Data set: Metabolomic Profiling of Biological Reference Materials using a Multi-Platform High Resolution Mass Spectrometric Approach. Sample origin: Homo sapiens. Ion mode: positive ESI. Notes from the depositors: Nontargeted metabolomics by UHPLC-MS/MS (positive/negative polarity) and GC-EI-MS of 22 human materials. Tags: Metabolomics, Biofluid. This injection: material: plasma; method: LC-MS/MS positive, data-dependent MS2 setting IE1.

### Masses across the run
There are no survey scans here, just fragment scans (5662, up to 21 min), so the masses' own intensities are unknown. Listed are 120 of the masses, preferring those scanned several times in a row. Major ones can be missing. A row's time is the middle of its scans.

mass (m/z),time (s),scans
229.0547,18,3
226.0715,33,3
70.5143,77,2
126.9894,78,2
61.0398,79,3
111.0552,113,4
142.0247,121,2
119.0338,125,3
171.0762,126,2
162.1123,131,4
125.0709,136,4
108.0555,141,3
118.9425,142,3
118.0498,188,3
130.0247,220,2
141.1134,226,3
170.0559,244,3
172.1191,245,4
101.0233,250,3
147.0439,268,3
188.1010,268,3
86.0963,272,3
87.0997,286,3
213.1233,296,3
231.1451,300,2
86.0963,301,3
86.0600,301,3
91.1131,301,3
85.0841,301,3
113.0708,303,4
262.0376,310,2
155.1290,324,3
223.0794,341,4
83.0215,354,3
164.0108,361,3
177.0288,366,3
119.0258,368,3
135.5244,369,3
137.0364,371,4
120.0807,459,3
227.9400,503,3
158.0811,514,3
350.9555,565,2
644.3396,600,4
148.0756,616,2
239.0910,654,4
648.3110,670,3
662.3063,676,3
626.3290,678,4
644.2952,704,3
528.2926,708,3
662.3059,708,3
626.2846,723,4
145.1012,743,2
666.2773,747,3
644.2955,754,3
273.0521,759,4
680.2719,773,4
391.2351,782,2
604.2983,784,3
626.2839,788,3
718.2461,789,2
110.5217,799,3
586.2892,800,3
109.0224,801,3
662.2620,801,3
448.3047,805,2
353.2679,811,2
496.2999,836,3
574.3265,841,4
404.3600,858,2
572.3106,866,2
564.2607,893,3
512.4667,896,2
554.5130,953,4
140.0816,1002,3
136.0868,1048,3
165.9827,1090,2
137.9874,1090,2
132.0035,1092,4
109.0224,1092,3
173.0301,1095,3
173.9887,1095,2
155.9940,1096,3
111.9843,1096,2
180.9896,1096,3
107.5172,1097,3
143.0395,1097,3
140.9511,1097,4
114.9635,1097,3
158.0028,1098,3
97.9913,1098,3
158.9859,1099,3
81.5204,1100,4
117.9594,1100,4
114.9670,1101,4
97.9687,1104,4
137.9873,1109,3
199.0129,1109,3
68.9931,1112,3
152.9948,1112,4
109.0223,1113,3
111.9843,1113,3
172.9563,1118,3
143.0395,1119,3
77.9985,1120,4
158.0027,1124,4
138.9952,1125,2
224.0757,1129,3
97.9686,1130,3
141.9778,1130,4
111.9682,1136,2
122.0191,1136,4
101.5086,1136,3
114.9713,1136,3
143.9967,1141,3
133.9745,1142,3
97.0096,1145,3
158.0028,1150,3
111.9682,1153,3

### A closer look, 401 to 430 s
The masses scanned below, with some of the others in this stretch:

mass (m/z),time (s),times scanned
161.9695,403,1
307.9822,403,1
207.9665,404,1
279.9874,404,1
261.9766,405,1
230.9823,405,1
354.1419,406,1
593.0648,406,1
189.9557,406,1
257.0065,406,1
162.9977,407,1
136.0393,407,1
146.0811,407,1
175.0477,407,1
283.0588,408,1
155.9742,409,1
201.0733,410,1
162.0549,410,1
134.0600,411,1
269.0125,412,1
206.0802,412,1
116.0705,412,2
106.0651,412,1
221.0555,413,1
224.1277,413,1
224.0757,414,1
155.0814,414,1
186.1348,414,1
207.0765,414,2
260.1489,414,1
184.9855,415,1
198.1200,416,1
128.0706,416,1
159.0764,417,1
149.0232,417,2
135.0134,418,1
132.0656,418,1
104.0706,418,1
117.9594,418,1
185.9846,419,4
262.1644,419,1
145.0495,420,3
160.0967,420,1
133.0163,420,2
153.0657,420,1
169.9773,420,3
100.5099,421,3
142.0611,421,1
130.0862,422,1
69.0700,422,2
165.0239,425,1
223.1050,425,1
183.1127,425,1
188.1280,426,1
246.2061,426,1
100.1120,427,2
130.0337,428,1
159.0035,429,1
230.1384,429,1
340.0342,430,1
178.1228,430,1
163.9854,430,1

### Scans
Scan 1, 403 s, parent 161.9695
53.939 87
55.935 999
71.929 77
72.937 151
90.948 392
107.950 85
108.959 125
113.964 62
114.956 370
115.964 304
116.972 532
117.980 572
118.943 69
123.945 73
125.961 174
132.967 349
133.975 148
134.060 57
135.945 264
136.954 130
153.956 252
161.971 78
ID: Likely inorganic or metal-containing ion.

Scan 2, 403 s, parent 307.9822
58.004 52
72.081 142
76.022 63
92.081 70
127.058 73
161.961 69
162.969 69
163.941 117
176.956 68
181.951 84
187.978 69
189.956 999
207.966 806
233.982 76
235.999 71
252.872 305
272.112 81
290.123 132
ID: Likely inorganic or metal-containing ion.

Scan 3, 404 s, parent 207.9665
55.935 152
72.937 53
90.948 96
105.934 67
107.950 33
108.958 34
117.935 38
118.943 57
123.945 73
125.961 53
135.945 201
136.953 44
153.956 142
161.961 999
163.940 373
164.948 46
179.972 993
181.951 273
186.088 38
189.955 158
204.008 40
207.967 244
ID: Likely inorganic or metal-containing ion.

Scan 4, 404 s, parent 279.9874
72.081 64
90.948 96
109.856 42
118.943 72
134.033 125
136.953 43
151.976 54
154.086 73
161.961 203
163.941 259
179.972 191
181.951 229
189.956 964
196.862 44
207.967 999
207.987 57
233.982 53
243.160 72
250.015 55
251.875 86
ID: Likely inorganic or metal-containing ion.

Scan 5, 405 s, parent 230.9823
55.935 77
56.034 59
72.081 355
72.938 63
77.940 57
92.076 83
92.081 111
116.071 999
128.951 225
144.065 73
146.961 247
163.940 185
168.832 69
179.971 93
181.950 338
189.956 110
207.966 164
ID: Likely inorganic or metal-containing ion.

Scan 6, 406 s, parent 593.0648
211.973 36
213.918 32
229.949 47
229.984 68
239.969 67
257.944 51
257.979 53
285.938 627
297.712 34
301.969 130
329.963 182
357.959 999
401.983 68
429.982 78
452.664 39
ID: Likely inorganic or metal-containing ion.

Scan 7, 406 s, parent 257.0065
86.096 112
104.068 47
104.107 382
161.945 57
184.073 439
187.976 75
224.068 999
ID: No confident formula. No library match.

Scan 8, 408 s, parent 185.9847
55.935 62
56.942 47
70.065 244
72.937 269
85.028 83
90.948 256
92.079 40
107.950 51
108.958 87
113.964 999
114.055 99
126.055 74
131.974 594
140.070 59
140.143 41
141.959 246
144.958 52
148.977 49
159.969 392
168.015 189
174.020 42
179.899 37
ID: Likely inorganic or metal-containing ion.

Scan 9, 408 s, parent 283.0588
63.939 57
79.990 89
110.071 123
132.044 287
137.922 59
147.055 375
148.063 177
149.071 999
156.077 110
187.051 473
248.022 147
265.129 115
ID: Neutral losses: H2O + NH3 to 248.022. Fragments with one fitting formula: 110.071 C5H8N3+. Ranked ion formulas (unconfirmed): C11H12ClN4O3+, score 0.29. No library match.

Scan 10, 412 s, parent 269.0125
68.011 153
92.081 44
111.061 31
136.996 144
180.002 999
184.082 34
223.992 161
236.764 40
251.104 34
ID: Neutral losses: CH3NO to 223.992. Ranked ion formulas (unconfirmed): C6H6N4NaO7+, score 0.20. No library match.

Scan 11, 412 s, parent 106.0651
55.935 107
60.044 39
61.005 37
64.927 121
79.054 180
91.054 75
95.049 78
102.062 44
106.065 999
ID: Composition C7H8N+; not identified further.

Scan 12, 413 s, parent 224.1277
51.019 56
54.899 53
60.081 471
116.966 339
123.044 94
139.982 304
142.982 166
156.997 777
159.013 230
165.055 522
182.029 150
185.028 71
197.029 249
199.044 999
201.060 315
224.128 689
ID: Composition C12H18NO3+; not identified further. A better scan would help confirm this. Some main peaks are unassigned, so the spectrum may be mixed.

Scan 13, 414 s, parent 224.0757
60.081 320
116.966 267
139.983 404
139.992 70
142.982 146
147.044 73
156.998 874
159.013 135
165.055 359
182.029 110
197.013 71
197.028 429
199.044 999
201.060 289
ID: Neutral losses: C3H6 to 182.029. Fragments with one fitting formula: 60.081 C3H10N+. No confident formula. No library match.

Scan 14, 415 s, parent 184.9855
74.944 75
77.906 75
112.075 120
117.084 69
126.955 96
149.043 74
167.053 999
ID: Likely inorganic or metal-containing ion. A better scan would help confirm this.

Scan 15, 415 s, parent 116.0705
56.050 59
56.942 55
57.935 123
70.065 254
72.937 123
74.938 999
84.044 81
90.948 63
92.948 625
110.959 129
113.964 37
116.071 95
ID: Composition C5H10NO2+; not identified further. Some main peaks are unassigned, so the spectrum may be mixed.

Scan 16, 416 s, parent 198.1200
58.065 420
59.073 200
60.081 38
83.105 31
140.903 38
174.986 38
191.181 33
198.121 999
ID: Fragments with one fitting formula: 60.081 C3H10N+, 58.065 C3H8N+. No confident formula. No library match.

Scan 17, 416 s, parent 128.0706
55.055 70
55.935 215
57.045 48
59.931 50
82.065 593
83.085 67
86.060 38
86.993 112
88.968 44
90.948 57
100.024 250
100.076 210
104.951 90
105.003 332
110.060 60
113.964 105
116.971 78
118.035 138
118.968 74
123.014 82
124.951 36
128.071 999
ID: Composition C6H10NO2+; not identified further.

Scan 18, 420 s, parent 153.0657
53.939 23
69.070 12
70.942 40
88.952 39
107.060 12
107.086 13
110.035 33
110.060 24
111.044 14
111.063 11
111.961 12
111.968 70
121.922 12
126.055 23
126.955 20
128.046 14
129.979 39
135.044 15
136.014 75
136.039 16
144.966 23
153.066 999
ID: Ion C7H9N2O2+, likely [M+H]+ of C7H8N2O2; structure open.

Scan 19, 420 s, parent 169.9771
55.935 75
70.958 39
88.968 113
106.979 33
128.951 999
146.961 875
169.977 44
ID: Likely inorganic or metal-containing ion.

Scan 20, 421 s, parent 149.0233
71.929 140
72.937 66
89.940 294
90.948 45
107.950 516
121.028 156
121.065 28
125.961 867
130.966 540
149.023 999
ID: Likely inorganic or metal-containing ion.

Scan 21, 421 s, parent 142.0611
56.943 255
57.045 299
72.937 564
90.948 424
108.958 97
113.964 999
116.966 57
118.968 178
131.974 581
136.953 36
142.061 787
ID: Likely inorganic or metal-containing ion.

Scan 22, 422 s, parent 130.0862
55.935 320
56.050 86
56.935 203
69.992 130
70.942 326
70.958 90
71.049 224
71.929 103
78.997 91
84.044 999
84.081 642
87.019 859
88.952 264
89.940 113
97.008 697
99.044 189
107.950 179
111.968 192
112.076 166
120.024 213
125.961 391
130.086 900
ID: Composition C6H12NO2+; not identified further.

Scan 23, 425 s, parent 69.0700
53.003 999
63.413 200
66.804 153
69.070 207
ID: Composition C5H9+; not identified further. This ion alone may not settle the call.

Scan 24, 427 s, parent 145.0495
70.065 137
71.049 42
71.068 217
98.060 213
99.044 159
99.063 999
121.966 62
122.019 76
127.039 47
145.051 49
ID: Neutral losses: CH2O2 to 99.044. Fragments with one fitting formula: 99.044 C5H7O2+. No confident formula. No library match.

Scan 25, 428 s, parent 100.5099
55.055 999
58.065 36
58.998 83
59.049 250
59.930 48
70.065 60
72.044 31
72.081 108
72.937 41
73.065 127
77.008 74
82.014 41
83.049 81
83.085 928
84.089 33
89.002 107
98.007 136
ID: No confident formula. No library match.

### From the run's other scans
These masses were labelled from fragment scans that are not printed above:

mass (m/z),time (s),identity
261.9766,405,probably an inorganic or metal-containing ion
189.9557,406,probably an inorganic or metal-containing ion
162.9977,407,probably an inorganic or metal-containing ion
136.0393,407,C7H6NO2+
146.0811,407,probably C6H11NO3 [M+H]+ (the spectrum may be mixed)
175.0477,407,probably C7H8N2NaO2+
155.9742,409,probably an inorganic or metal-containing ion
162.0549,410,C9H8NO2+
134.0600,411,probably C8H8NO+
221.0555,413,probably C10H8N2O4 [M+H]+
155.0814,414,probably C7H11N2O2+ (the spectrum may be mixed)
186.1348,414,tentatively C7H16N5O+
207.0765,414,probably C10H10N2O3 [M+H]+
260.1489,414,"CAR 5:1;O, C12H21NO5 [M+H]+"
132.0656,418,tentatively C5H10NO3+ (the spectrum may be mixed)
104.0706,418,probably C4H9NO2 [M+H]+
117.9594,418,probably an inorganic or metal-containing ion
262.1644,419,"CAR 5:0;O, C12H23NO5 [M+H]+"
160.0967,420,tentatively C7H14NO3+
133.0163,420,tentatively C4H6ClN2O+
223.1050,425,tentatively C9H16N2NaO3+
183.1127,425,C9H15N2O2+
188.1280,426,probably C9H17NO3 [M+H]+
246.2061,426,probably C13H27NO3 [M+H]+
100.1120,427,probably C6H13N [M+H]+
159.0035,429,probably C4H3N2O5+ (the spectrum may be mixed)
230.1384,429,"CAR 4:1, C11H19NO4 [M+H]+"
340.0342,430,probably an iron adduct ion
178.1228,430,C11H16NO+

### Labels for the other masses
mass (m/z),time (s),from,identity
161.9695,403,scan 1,probably an inorganic or metal-containing ion
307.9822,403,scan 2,probably an inorganic or metal-containing ion
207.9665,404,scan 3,probably an inorganic or metal-containing ion
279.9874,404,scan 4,probably an inorganic or metal-containing ion
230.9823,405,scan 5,probably an inorganic or metal-containing ion
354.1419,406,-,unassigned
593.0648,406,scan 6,probably an inorganic or metal-containing ion
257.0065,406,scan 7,unassigned
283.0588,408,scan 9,unassigned
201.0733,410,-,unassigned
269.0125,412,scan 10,unassigned
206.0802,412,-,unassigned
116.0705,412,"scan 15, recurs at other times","probably C5H10NO2+ (the spectrum may be mixed) (perhaps background, or a peak's tail)"
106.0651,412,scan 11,probably C7H8N+
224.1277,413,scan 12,probably C12H18NO3+ (the spectrum may be mixed)
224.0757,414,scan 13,unassigned
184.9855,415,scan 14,probably an inorganic or metal-containing ion
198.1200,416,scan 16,unassigned
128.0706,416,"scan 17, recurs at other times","probably C6H10NO2+ (perhaps background, or a peak's tail)"
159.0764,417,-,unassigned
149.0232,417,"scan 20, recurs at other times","probably an inorganic or metal-containing ion (perhaps background, or a peak's tail)"
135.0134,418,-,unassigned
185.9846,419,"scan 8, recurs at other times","probably an inorganic or metal-containing ion (perhaps background, or a peak's tail)"
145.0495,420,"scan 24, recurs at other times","unassigned (perhaps background, or a peak's tail)"
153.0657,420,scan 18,probably C7H8N2O2 [M+H]+
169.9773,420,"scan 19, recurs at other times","probably an inorganic or metal-containing ion (perhaps background, or a peak's tail)"
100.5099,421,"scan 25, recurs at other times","unassigned (perhaps background, or a peak's tail)"
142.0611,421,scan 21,probably an inorganic or metal-containing ion
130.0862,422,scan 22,probably C6H12NO2+
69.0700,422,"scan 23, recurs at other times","probably C5H9+ (perhaps background, or a peak's tail)"
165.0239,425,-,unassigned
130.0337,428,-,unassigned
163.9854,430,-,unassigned